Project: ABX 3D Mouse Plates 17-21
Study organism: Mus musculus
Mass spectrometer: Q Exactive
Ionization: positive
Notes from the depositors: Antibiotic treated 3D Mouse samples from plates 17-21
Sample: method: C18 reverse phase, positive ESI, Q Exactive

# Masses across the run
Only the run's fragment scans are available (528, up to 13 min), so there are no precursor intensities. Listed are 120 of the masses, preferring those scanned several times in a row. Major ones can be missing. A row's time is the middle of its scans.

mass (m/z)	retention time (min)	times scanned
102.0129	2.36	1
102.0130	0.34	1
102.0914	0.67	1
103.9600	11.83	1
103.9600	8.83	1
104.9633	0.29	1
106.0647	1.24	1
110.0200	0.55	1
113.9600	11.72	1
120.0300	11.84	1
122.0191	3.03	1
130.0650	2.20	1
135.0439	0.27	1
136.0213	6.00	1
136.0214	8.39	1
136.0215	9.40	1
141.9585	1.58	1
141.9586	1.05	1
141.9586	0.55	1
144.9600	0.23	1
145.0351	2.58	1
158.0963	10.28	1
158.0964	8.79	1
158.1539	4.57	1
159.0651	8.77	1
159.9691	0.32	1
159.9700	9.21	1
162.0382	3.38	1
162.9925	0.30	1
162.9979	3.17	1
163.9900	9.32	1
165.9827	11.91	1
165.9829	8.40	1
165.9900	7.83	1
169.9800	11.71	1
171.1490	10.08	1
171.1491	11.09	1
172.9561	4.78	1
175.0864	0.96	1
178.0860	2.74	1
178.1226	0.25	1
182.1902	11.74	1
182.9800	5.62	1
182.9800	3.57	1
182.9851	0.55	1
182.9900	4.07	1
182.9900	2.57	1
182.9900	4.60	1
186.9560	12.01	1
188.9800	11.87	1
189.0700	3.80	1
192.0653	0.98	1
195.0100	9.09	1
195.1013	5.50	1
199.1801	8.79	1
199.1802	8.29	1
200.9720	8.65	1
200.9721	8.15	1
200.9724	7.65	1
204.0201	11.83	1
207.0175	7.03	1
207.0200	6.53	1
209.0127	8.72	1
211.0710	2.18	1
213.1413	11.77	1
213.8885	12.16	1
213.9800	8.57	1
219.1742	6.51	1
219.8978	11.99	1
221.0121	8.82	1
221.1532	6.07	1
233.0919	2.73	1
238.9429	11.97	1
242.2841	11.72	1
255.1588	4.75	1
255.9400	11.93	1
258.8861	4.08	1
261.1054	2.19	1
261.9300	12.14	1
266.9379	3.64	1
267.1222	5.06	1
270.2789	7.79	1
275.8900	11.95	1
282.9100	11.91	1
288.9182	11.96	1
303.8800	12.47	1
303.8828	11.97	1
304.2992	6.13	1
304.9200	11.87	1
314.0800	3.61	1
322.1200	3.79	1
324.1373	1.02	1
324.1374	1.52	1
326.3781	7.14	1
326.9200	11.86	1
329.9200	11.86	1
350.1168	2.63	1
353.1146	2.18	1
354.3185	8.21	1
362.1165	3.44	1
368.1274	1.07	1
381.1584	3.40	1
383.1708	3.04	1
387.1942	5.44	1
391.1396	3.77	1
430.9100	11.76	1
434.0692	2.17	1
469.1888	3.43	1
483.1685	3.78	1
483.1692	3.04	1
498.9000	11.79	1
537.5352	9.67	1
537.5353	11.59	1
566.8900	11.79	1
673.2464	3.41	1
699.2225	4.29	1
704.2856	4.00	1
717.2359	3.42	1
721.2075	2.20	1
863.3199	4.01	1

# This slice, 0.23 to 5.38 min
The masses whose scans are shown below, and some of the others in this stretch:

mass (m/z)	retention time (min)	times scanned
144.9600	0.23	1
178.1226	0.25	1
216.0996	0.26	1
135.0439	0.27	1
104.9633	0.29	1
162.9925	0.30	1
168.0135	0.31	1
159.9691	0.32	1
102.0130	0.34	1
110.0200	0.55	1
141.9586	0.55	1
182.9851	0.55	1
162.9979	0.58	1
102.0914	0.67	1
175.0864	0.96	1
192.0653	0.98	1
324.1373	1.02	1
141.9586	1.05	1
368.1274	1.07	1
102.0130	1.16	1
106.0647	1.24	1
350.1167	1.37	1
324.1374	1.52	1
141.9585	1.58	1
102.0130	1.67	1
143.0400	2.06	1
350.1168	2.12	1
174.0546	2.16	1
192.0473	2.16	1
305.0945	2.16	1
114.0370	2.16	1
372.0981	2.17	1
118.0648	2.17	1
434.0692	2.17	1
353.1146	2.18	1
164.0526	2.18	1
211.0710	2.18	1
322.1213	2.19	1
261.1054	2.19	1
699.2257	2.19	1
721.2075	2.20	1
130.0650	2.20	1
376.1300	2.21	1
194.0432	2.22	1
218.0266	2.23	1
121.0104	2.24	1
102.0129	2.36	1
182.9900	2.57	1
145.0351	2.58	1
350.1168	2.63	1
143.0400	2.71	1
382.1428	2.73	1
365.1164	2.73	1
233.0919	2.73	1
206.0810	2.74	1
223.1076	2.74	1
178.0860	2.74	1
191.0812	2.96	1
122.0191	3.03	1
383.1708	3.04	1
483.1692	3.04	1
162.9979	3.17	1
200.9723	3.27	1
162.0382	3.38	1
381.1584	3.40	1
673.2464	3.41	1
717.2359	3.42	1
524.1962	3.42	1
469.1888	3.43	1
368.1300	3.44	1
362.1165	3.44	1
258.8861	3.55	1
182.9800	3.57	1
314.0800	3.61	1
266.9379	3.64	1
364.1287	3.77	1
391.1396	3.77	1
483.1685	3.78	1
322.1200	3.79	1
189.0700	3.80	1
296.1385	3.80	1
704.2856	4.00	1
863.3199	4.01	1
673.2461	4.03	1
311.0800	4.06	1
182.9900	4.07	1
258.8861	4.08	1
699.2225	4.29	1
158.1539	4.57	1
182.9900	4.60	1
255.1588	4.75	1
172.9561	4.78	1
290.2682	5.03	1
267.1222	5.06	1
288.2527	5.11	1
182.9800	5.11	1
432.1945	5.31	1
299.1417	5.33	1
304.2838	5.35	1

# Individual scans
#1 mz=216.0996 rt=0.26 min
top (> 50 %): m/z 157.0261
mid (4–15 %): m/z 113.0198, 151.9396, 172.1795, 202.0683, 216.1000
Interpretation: C11H15NNaO2+; most likely C11H15NO2 as [M+Na]+. No structure assigned.
Assigned peaks: 216.1000 = precursor | 157.0261 = C8H6NaO2+ (C3H9N lost)

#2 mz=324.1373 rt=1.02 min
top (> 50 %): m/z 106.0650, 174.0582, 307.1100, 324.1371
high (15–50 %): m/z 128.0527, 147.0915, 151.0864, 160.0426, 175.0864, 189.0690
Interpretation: Ion formula C15H22N3O3S+; adduct and structure open. Likely class: Carboxylic acids and derivatives.
Assigned peaks: 324.1371 = precursor | 307.1100 = C15H19N2O3S+ (NH3 lost) | 189.0690 = C7H13N2O2S+ | 175.0864 = C10H11N2O+ | 174.0582 = C7H12NO2S+ | 160.0426 = C6H10NO2S+ | 151.0864 = C8H11N2O+ | 147.0915 = C9H11N2+ | 128.0527 = C6H10NS+ | 106.0650 = C7H8N+

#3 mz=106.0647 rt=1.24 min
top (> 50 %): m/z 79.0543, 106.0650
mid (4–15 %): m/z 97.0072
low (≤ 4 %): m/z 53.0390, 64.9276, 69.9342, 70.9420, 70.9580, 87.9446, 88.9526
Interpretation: Tentative composition C7H8N+. The call may need more than this one scan.
Assigned peaks: 106.0650 = precursor | 79.0543 = C6H7+ (HCN lost)

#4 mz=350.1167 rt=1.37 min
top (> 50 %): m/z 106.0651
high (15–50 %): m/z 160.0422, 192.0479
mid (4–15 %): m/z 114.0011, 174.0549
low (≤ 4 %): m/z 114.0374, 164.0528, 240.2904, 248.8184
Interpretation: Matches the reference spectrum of Ampicillin. Formula C16H19N3O4S, ion [M+H]+, structure CC1(C)SC2C(NC(=O)C(N)c3ccccc3)C(=O)N2C1C(=O)O.
Assigned peaks: 192.0479 = C10H10NOS+ | 174.0549 = C10H8NO2+ | 164.0528 = C9H10NS+ | 160.0422 = C6H10NO2S+ | 114.0374 = C5H8NS+ | 114.0011 = C4H4NOS+ | 106.0651 = C7H8N+ (piece *C(N)c1ccccc1)

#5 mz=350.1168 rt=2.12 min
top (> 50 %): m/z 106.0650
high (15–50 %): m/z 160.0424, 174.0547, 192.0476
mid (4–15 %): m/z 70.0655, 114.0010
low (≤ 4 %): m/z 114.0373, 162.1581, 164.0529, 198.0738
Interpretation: Putatively Ampicillin (C16H19N3O4S, [M+H]+): CC1(C)SC2C(NC(=O)C(N)c3ccccc3)C(=O)N2C1C(=O)O.
Assigned peaks: 192.0476 = C10H10NOS+ | 174.0547 = C10H8NO2+ | 164.0529 = C9H10NS+ | 160.0424 = C6H10NO2S+ | 114.0373 = C5H8NS+ | 114.0010 = C4H4NOS+ | 106.0650 = C7H8N+ (piece *C(N)c1ccccc1) | 70.0655 = C4H8N+

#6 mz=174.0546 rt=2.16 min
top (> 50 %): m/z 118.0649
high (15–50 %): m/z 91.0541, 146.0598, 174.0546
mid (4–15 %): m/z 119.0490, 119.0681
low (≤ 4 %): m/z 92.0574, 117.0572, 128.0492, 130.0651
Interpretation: Ion formula C10H8NO2+; adduct and structure open.
Assigned peaks: 174.0546 = precursor | 146.0598 = C9H8NO+ (CO lost) | 119.0490 = C8H7O+ (C2HNO lost) | 118.0649 = C8H8N+ (C2O2 lost) | 91.0541 = C7H7+ (C3HNO2 lost)

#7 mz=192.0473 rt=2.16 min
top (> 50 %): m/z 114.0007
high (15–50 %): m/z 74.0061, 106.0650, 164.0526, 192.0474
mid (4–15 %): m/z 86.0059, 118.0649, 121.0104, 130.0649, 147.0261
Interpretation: Ion formula C10H10NOS+; adduct and structure open.
Assigned peaks: 192.0474 = precursor | 164.0526 = C9H10NS+ (CO lost) | 147.0261 = C9H7S+ (CH3NO lost) | 130.0649 = C9H8N+ (CH2OS lost) | 121.0104 = C7H5S+ (C3H5NO lost) | 118.0649 = C8H8N+ (C2H2OS lost) | 114.0007 = C4H4NOS+ (C6H6 lost) | 106.0650 = C7H8N+ (C3H2OS lost) | 86.0059 = C3H4NS+ | 74.0061 = C2H4NS+

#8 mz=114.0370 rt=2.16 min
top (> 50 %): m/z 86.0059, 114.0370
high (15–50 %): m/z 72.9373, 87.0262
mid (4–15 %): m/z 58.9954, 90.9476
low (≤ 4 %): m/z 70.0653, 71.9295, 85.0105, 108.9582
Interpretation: Ion formula C5H8NS+; adduct and structure open.
Assigned peaks: 114.0370 = precursor | 87.0262 = C4H7S+ (HCN lost) | 86.0059 = C3H4NS+ (C2H4 lost) | 58.9954 = C2H3S+ (C3H5N lost)
Chance of each structure for C5H7NS [M+H]+: 0.19 4,5-dimethylthiazole, Cc1ncsc1C | 0.04 4-ethenyl-4,5-dihydro-1,3-thiazole, C=CC1CSC=N1 | 0.77 none of these

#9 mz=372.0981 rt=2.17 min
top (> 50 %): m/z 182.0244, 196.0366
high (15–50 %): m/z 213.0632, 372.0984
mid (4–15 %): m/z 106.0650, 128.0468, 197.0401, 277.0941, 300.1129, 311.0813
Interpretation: Appears at about the same time as scan 5, and the two masses fit one molecule, C16H19N3O4S, as [M+H]+ there and [M+Na]+ here. [M+Na]+ of Ampicillin (C16H19N3O4S); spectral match. CC1(C)SC2C(NC(=O)C(N)c3ccccc3)C(=O)N2C1C(=O)O.
Assigned peaks: 372.0984 = precursor | 311.0813 = C15H16N2NaO2S+ (CH3NO2 lost) | 300.1129 = C14H19N3NaOS+ (C2O3 lost) | 277.0941 = C15H14N2NaO2+ (CH5NO2S lost) | 213.0632 = C10H10N2NaO2+ | 196.0366 = C10H7NNaO2+ | 128.0468 = C7H7NNa+ | 106.0650 = C7H8N+ (piece *C(N)c1ccccc1)

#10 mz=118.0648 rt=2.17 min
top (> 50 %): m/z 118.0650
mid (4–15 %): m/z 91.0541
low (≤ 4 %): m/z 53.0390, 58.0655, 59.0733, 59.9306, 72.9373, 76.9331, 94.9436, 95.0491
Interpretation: Ion formula C8H8N+; adduct and structure open.
Assigned peaks: 118.0650 = precursor | 91.0541 = C7H7+ (HCN lost) | 53.0390 = C4H5+ (C4H3N lost)

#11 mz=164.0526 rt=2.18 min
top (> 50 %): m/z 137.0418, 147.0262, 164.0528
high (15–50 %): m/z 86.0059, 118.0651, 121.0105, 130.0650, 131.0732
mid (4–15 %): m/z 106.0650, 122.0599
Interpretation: Ion formula C9H10NS+; adduct and structure open.
Assigned peaks: 164.0528 = precursor | 147.0262 = C9H7S+ (NH3 lost) | 137.0418 = C8H9S+ (HCN lost) | 131.0732 = C9H9N+• | 130.0650 = C9H8N+ (H2S lost) | 121.0105 = C7H5S+ (C2H5N lost) | 118.0651 = C8H8N+ (CH2S lost) | 106.0650 = C7H8N+ (C2H2S lost) | 86.0059 = C3H4NS+ (C6H6 lost)

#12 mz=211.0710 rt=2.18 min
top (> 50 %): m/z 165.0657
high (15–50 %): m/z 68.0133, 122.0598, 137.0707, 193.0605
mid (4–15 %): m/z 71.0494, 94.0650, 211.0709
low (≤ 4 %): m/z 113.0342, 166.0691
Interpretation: C9H11N2O4+; most likely C9H10N2O4 as [M+H]+. No structure assigned.
Assigned peaks: 211.0709 = precursor | 193.0605 = C9H9N2O3+ (H2O lost) | 165.0657 = C8H9N2O2+ (CH2O2 lost) | 137.0707 = C7H9N2O+ (C2H2O3 lost) | 122.0598 = C7H8NO+ (C2H3NO3 lost) | 94.0650 = C6H8N+ | 71.0494 = C4H7O+ | 68.0133 = C3H2NO+

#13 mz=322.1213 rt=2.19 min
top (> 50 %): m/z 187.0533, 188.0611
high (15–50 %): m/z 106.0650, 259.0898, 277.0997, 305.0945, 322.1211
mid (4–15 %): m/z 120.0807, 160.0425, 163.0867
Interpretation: C15H20N3O3S+ fits the precursor's mass; [M+H]+ of C15H19N3O3S. Structure not assigned.
Assigned peaks: 322.1211 = precursor | 305.0945 = C15H17N2O3S+ (NH3 lost) | 277.0997 = C14H17N2O2S+ (CH3NO lost) | 259.0898 = C14H15N2OS+ (CH5NO2 lost) | 187.0533 = C7H11N2O2S+ | 163.0867 = C9H11N2O+ | 160.0425 = C6H10NO2S+ | 120.0807 = C8H10N+ | 106.0650 = C7H8N+

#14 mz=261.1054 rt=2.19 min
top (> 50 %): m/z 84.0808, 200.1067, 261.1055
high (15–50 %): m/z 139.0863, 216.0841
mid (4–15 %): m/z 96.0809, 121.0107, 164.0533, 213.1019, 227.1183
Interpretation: Tentative composition C14H17N2OS+.
Assigned peaks: 261.1055 = precursor | 227.1183 = C14H15N2O+ (H2S lost) | 216.0841 = C13H14NS+ (CH3NO lost) | 213.1019 = C13H13N2O+ (CH4S lost) | 200.1067 = C13H14NO+ (CH3NS lost) | 164.0533 = C9H10NS+ (C5H7NO lost) | 139.0863 = C7H11N2O+ | 121.0107 = C7H5S+ | 96.0809 = C6H10N+ | 84.0808 = C5H10N+

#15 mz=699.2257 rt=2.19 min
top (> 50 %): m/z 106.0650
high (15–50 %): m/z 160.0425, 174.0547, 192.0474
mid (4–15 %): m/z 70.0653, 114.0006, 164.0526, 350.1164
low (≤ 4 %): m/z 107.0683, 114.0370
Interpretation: Elutes with scan 5, and together they fit one molecule, C16H19N3O4S, as [M+H]+ there and [2M+H]+ here. That would make the ion C32H39N6O8S2+.
Assigned peaks: 192.0474 = C10H10NOS+ | 174.0547 = C10H8NO2+ | 164.0526 = C9H10NS+ | 160.0425 = C6H10NO2S+ | 114.0006 = C4H4NOS+ | 106.0650 = C7H8N+ | 70.0653 = C4H8N+

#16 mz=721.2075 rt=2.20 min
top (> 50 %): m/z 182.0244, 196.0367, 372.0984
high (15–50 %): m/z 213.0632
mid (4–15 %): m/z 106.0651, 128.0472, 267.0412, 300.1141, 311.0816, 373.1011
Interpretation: Appears at about the same time as scan 5, and the two masses fit one molecule, C16H19N3O4S, as [M+H]+ there and [2M+Na]+ here. So this ion is probably C32H38N6NaO8S2+.
Assigned peaks: 213.0632 = C10H10N2NaO2+ | 196.0367 = C10H7NNaO2+ | 128.0472 = C7H7NNa+ | 106.0651 = C7H8N+

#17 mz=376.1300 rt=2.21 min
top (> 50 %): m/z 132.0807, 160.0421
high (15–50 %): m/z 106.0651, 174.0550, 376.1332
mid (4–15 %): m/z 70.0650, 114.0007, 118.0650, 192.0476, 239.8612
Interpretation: C18H22N3O4S+; most likely C18H21N3O4S as [M+H]+. No structure assigned.
Assigned peaks: 376.1332 = precursor | 192.0476 = C10H10NOS+ | 174.0550 = C10H8NO2+ | 160.0421 = C6H10NO2S+ | 132.0807 = C9H10N+ | 118.0650 = C8H8N+ | 114.0007 = C4H4NOS+ | 106.0651 = C7H8N+ | 70.0650 = C4H8N+

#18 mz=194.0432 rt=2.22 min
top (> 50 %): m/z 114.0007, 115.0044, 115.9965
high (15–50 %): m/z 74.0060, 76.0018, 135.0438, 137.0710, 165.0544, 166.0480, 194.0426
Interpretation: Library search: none. No formula scored well. Neutral losses: CO to 166.0480, C6H6 to 115.9965.

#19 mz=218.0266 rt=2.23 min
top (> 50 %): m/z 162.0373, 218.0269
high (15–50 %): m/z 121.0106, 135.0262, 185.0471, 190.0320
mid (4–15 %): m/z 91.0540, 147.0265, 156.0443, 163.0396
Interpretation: Ion formula C11H8NO2S+; adduct and structure open.
Assigned peaks: 218.0269 = precursor | 190.0320 = C10H8NOS+ (CO lost) | 185.0471 = C11H7NO2+• | 162.0373 = C9H8NS+ (C2O2 lost) | 156.0443 = C10H6NO+ (CH2OS lost) | 147.0265 = C9H7S+ (C2HNO2 lost) | 135.0262 = C8H7S+ (C3HNO2 lost) | 121.0106 = C7H5S+ (C4H3NO2 lost)

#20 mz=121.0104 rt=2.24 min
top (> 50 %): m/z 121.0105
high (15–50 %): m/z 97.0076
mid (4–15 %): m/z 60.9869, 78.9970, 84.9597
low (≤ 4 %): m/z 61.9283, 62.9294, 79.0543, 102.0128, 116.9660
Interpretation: Tentative composition C7H5S+. Possibly formed in the source.

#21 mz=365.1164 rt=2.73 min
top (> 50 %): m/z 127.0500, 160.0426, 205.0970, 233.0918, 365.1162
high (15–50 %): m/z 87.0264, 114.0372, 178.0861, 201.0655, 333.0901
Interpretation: C17H21N2O5S+; most likely C17H20N2O5S as [M+H]+. No structure assigned.
Assigned peaks: 365.1162 = precursor | 333.0901 = C16H17N2O4S+ (CH4O lost) | 233.0918 = C12H13N2O3+ | 205.0970 = C11H13N2O2+ | 201.0655 = C11H9N2O2+ | 178.0861 = C10H12NO2+ | 160.0426 = C6H10NO2S+ | 127.0500 = C5H7N2O2+ | 114.0372 = C5H8NS+ | 87.0264 = C4H7S+

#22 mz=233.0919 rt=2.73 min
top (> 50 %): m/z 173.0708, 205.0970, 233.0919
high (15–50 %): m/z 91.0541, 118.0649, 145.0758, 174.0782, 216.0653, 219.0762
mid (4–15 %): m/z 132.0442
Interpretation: Ion formula C12H13N2O3+; adduct and structure open.
Assigned peaks: 233.0919 = precursor | 219.0762 = C11H11N2O3+ (CH2 lost) | 216.0653 = C12H10NO3+ (NH3 lost) | 205.0970 = C11H13N2O2+ (CO lost) | 174.0782 = C10H10N2O+• | 173.0708 = C10H9N2O+ (C2H4O2 lost) | 145.0758 = C9H9N2+ (C3H4O3 lost) | 132.0442 = C8H6NO+ | 118.0649 = C8H8N+ | 91.0541 = C7H7+

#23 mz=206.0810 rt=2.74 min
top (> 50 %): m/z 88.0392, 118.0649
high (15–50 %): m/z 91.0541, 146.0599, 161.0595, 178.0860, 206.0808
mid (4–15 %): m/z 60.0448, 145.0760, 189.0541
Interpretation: Ion formula C11H12NO3+; adduct and structure open.
Assigned peaks: 206.0808 = precursor | 189.0541 = C11H9O3+ (NH3 lost) | 178.0860 = C10H12NO2+ (CO lost) | 161.0595 = C10H9O2+ (CH3NO lost) | 146.0599 = C9H8NO+ (C2H4O2 lost) | 118.0649 = C8H8N+ (C3H4O3 lost) | 91.0541 = C7H7+ | 88.0392 = C3H6NO2+ | 60.0448 = C2H6NO+

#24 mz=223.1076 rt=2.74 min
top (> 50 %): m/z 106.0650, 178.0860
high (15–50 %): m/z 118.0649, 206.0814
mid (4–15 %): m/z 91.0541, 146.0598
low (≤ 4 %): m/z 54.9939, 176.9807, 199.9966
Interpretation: Ion formula C11H15N2O3+; adduct and structure open.
Assigned peaks: 206.0814 = C11H12NO3+ (NH3 lost) | 178.0860 = C10H12NO2+ (CH3NO lost) | 146.0598 = C9H8NO+ (C2H7NO2 lost) | 118.0649 = C8H8N+ | 106.0650 = C7H8N+ | 91.0541 = C7H7+

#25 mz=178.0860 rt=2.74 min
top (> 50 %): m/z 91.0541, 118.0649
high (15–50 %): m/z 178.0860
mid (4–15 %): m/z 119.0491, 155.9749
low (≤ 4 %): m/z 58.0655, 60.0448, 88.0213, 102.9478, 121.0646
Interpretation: Ion formula C10H12NO2+; adduct and structure open.
Assigned peaks: 178.0860 = precursor | 119.0491 = C8H7O+ (C2H5NO lost) | 118.0649 = C8H8N+ (C2H4O2 lost) | 91.0541 = C7H7+ (C3H5NO2 lost)

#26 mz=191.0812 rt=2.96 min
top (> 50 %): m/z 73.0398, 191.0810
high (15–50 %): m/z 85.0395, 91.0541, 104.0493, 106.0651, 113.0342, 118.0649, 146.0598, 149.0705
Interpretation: C10H11N2O2+; most likely C10H10N2O2 as [M+H]+. No structure assigned.
Assigned peaks: 191.0810 = precursor | 149.0705 = C8H9N2O+ (C2H2O lost) | 146.0598 = C9H8NO+ (CH3NO lost) | 118.0649 = C8H8N+ (C2H3NO2 lost) | 113.0342 = C4H5N2O2+ (C6H6 lost) | 106.0651 = C7H8N+ (C3H3NO2 lost) | 104.0493 = C7H6N+ (C3H5NO2 lost) | 91.0541 = C7H7+ | 85.0395 = C3H5N2O+ | 73.0398 = C2H5N2O+

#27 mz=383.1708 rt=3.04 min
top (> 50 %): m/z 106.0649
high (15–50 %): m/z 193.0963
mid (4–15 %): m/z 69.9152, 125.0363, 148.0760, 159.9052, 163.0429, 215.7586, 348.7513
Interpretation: C20H23N4O4+; most likely C20H22N4O4 as [M+H]+. No structure assigned.
Assigned peaks: 193.0963 = C10H13N2O2+ | 148.0760 = C9H10NO+ | 106.0649 = C7H8N+

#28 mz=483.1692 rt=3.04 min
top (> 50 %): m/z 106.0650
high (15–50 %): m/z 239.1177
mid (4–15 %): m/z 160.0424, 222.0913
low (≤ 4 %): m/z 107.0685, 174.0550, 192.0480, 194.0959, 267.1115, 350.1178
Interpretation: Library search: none. Ranked ion formulas (unconfirmed): C24H27N4O5S+ 0.16.

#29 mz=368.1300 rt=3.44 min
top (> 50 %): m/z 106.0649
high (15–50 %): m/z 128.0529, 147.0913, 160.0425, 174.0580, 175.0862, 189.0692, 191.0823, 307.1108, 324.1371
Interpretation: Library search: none. No formula scored well.

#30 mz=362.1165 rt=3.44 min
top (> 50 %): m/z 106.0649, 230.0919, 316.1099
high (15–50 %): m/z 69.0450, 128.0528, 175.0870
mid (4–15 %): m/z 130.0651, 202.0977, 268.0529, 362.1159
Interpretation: [M+H]+ of C17H19N3O4S; a weak lead is Metampicillin, C=NC(C(O)=NC1C(=O)N2C1SC(C)(C)C2C(=O)O)c1ccccc1 or something close to it.
Assigned peaks: 362.1159 = precursor | 268.0529 = C14H10N3OS+ | 230.0919 = C12H12N3O2+ | 202.0977 = C11H12N3O+ | 175.0870 = C10H11N2O+ | 130.0651 = C9H8N+ | 128.0528 = C6H10NS+ | 106.0649 = C7H8N+ | 69.0450 = C3H5N2+
Chance of each structure for C17H19N3O4S [M+H]+: 0.46 Metampicillin, C=NC(C(O)=NC1C(=O)N2C1SC(C)(C)C2C(=O)O)c1ccccc1 | 0.28 CC1(C)SC2C(N3C(=O)NC(c4ccccc4)C3=O)CN2C1C(=O)O | 0.26 none of these

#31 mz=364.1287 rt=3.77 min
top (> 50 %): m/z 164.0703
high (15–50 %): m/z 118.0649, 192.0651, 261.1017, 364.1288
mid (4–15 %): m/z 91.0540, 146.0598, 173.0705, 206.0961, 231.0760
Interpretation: Ion formula C20H18N3O4+; adduct and structure open.
Assigned peaks: 364.1288 = precursor | 261.1017 = C17H13N2O+ | 231.0760 = C12H11N2O3+ | 206.0961 = C15H12N+ | 192.0651 = C10H10NO3+ | 173.0705 = C10H9N2O+ | 164.0703 = C9H10NO2+ | 146.0598 = C9H8NO+ | 118.0649 = C8H8N+ | 91.0540 = C7H7+

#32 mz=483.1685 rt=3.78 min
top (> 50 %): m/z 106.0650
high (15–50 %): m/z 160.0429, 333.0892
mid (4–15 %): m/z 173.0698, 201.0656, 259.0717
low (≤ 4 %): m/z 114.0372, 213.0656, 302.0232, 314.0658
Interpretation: [M+H]+ of C24H26N4O5S; a weak lead is CC1(C)SC2C(NC(=O)C(NC(=O)C(N)c3ccccc3)c3ccccc3)C(=O)N2C1C(=O)O or something close to it.
Assigned peaks: 333.0892 = C16H17N2O4S+ | 259.0717 = C13H11N2O4+ | 160.0429 = C6H10NO2S+ | 106.0650 = C7H8N+

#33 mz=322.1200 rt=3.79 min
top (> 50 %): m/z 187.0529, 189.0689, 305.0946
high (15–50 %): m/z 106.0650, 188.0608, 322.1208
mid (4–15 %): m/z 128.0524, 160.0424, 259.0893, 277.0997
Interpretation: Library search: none. No formula scored well. Neutral losses: NH3 to 305.0946, CH3NO to 277.0997.

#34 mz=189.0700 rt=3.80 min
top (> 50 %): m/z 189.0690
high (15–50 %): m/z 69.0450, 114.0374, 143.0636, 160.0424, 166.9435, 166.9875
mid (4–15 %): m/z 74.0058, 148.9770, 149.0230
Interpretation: C7H13N2O2S+; most likely C7H12N2O2S as [M+H]+. No structure assigned.
Assigned peaks: 189.0690 = precursor | 160.0424 = C6H10NO2S+ (CH3N lost) | 143.0636 = C6H11N2S+ (CH2O2 lost) | 114.0374 = C5H8NS+ (C2H5NO2 lost) | 74.0058 = C2H4NS+ | 69.0450 = C3H5N2+

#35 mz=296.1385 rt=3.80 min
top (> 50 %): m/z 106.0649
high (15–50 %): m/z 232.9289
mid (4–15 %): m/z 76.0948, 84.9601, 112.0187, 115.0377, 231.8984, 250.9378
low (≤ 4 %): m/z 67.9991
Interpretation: Tentative composition C17H18N3O2+.
Assigned peaks: 106.0649 = C7H8N+

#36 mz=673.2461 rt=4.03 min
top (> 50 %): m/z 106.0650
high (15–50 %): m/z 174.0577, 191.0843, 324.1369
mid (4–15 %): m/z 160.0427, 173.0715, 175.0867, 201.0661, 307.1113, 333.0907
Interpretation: [M+H]+ of C31H40N6O7S2; a weak lead is CC1(C)SC(CNC(=O)C(NC(=O)C(NC(=O)C(N)c2ccccc2)C2NC(C(=O)O)C(C)(C)S2)c2ccccc2)NC1C(=O)O or something close to it. Likely class: Carboxylic acids and derivatives.
Assigned peaks: 191.0843 = C7H15N2O2S+ | 175.0867 = C10H11N2O+ | 174.0577 = C7H12NO2S+ | 173.0715 = C10H9N2O+ | 160.0427 = C6H10NO2S+ | 106.0650 = C7H8N+
Chance of each structure for C31H40N6O7S2 [M+H]+: 0.23 CC1(C)SC(CNC(=O)C(NC(=O)C(NC(=O)C(N)c2ccccc2)C2NC(C(=O)O)C(C)(C)S2)c2ccccc2)NC1C(=O)O | 0.77 none of these

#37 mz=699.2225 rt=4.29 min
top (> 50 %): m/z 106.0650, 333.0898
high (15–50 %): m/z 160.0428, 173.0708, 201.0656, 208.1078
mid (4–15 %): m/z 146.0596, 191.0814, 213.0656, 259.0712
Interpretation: C32H39N6O8S2+; most likely C32H38N6O8S2 as [M+H]+. No structure assigned.
Assigned peaks: 208.1078 = C10H14N3O2+ | 191.0814 = C10H11N2O2+ | 173.0708 = C10H9N2O+ | 160.0428 = C6H10NO2S+ | 146.0596 = C9H8NO+ | 106.0650 = C7H8N+

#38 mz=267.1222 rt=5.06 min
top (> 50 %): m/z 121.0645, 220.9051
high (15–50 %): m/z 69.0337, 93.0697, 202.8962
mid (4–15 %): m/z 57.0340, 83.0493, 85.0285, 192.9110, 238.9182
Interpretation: Ion formula C14H19O5+; adduct and structure open.
Assigned peaks: 121.0645 = C8H9O+ | 93.0697 = C7H9+ | 85.0285 = C4H5O2+ | 83.0493 = C5H7O+ | 69.0337 = C4H5O+ | 57.0340 = C3H5O+

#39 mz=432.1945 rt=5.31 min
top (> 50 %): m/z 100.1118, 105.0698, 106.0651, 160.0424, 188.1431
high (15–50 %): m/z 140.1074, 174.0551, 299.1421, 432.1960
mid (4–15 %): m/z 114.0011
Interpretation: Ion C22H30N3O4S+; neutral C22H29N3O4S, RDBE 10; structure open.
Assigned peaks: 432.1960 = precursor | 299.1421 = C14H23N2O3S+ | 188.1431 = C13H18N+ | 174.0551 = C10H8NO2+ | 160.0424 = C6H10NO2S+ | 140.1074 = C8H14NO+ | 114.0011 = C4H4NOS+ | 106.0651 = C7H8N+ | 105.0698 = C8H9+ | 100.1118 = C6H14N+

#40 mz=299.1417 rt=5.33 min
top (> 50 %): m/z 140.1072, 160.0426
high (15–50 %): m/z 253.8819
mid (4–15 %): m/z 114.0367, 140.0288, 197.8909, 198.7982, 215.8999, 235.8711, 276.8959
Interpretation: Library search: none. No formula scored well.

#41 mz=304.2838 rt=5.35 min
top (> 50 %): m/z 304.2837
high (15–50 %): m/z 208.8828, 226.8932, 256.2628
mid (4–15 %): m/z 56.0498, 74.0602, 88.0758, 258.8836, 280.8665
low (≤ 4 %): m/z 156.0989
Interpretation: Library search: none. No formula scored well.

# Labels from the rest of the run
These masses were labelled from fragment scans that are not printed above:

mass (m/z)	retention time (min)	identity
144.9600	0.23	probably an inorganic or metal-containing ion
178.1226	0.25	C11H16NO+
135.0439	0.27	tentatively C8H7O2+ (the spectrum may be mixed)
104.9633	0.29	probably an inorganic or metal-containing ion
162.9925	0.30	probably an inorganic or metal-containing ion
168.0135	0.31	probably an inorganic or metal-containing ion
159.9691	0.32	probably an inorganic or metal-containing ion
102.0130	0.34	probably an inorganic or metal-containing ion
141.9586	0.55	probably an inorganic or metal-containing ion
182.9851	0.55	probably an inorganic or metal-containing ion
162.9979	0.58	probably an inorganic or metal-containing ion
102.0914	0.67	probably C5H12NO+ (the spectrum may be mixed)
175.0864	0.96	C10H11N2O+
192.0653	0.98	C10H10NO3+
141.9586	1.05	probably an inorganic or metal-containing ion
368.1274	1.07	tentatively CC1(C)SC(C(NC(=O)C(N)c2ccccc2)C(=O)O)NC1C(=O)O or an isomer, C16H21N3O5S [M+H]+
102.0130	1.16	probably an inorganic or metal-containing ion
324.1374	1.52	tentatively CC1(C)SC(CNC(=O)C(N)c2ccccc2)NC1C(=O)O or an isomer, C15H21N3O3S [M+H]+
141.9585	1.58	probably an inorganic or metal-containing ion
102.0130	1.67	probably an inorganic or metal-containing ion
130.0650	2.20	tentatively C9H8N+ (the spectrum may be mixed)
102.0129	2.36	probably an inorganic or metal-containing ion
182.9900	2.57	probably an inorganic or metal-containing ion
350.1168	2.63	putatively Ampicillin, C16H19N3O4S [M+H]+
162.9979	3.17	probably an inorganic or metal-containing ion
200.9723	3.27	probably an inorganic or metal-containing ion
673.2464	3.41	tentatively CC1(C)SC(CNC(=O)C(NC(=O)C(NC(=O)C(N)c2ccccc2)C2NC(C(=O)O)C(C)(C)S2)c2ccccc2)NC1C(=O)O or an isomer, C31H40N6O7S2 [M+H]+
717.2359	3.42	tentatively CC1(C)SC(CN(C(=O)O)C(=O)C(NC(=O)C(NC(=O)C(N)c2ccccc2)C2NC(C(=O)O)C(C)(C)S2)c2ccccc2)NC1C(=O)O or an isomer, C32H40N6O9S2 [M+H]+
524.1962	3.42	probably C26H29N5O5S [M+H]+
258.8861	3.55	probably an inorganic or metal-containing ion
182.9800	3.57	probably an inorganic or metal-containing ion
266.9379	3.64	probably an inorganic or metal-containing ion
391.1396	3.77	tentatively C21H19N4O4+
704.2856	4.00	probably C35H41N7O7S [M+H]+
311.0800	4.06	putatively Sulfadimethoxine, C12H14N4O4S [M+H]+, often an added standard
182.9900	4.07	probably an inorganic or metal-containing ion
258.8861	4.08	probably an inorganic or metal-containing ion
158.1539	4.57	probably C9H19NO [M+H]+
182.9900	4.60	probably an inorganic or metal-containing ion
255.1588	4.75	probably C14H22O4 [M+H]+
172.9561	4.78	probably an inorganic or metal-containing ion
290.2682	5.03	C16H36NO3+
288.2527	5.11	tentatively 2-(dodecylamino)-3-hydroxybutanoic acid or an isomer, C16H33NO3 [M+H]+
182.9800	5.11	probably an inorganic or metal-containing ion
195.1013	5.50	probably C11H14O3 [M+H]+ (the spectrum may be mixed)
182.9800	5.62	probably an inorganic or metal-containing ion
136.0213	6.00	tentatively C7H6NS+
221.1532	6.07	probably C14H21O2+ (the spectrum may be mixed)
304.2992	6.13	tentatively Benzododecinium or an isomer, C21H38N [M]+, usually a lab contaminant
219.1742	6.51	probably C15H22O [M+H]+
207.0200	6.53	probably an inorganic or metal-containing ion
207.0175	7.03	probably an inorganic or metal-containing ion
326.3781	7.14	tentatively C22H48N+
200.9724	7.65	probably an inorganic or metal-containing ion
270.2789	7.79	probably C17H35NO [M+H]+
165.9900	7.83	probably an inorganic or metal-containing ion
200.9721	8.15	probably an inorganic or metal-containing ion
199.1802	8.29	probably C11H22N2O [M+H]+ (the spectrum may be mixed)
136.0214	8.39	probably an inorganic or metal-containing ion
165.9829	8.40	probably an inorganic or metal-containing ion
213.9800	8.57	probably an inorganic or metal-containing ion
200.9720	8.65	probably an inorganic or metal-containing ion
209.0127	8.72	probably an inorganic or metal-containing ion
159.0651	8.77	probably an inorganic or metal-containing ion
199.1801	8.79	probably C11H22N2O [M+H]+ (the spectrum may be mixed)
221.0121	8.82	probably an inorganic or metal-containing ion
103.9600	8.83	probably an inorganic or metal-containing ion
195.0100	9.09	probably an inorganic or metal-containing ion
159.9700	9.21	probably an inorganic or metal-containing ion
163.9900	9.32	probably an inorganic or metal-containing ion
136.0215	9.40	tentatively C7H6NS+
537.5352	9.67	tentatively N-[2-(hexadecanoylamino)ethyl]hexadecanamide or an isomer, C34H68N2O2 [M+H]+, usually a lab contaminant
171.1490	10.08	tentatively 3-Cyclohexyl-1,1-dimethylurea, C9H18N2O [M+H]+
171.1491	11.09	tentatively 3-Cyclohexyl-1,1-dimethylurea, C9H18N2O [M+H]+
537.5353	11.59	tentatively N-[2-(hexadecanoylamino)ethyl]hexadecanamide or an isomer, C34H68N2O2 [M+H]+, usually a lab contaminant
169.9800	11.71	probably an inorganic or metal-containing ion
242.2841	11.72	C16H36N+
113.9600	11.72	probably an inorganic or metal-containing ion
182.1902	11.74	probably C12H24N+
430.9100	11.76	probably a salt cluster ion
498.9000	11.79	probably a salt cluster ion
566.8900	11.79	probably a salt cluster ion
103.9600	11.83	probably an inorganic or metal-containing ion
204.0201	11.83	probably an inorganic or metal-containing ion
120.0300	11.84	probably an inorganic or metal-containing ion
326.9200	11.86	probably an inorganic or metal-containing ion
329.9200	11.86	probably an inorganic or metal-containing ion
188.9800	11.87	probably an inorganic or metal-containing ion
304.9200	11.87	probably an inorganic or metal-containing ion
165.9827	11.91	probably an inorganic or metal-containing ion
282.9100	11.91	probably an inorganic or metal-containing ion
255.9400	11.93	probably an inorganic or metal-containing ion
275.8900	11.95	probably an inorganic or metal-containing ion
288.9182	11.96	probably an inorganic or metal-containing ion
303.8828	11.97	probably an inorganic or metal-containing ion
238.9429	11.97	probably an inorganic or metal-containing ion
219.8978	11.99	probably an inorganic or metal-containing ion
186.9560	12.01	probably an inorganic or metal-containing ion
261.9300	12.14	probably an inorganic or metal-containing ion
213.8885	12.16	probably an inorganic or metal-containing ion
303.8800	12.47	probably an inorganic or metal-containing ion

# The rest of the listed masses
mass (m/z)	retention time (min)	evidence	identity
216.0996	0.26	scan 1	probably C11H15NO2 [M+Na]+
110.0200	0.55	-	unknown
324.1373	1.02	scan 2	C15H22N3O3S+
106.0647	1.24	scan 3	tentatively C7H8N+
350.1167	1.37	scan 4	putatively Ampicillin, C16H19N3O4S [M+H]+
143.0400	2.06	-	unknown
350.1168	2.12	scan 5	putatively Ampicillin, C16H19N3O4S [M+H]+
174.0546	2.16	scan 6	C10H8NO2+
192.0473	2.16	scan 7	C10H10NOS+
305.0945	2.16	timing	probably [M+H-NH3]+ of the molecule that gives 322.1213 (C15H19N3O3S)
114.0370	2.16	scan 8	C5H8NS+
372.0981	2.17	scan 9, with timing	probably [M+Na]+ of the molecule that gives 350.1168 (putatively Ampicillin)
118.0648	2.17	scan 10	C8H8N+
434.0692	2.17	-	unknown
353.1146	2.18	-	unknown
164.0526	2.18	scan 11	C9H10NS+
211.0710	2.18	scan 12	probably C9H10N2O4 [M+H]+
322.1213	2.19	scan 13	probably C15H19N3O3S [M+H]+
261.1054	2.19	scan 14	tentatively C14H17N2OS+
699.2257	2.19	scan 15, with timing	probably [2M+H]+ of the molecule that gives 350.1168 (putatively Ampicillin)
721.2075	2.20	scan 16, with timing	probably [2M+Na]+ of the molecule that gives 350.1168 (putatively Ampicillin)
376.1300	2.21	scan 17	probably C18H21N3O4S [M+H]+
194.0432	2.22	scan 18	unknown
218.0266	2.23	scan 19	C11H8NO2S+
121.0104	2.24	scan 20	tentatively C7H5S+
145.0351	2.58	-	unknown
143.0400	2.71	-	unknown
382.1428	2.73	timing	probably [M+NH4]+ of the molecule that gives 365.1164 (C17H20N2O5S)
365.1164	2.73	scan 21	probably C17H20N2O5S [M+H]+
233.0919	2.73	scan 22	C12H13N2O3+
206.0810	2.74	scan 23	C11H12NO3+
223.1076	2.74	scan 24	C11H15N2O3+
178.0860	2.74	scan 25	C10H12NO2+
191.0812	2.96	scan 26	probably C10H10N2O2 [M+H]+
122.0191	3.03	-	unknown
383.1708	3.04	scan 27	probably C20H22N4O4 [M+H]+
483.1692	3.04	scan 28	unknown
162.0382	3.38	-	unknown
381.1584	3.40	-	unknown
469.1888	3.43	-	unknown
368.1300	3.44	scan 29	unknown
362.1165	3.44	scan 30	tentatively Metampicillin or an isomer, C17H19N3O4S [M+H]+
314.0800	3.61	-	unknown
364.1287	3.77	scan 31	C20H18N3O4+
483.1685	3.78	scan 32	tentatively CC1(C)SC2C(NC(=O)C(NC(=O)C(N)c3ccccc3)c3ccccc3)C(=O)N2C1C(=O)O or an isomer, C24H26N4O5S [M+H]+
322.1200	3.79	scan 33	unknown
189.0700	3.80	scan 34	probably C7H12N2O2S [M+H]+
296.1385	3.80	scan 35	tentatively C17H18N3O2+
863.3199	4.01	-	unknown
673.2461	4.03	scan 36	tentatively CC1(C)SC(CNC(=O)C(NC(=O)C(NC(=O)C(N)c2ccccc2)C2NC(C(=O)O)C(C)(C)S2)c2ccccc2)NC1C(=O)O or an isomer, C31H40N6O7S2 [M+H]+
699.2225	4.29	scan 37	probably C32H38N6O8S2 [M+H]+
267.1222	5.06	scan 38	C14H19O5+
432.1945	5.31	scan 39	C22H30N3O4S+
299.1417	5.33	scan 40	unknown
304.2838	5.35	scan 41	unknown
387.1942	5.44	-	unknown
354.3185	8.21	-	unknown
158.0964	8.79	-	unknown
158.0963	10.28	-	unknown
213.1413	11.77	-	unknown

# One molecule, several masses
- At 2.12 min, 4 masses probably come from one molecule, putatively Ampicillin (C16H19N3O4S): 350.1168 [M+H]+, 372.0981 [M+Na]+, 699.2257 [2M+H]+ and 721.2075 [2M+Na]+.
- At 2.19 min, 2 masses probably come from one molecule, C15H19N3O3S: 322.1213 [M+H]+ and 305.0945 [M+H-NH3]+.
- At 2.73 min, 2 masses probably come from one molecule, C17H20N2O5S: 365.1164 [M+H]+ and 382.1428 [M+NH4]+.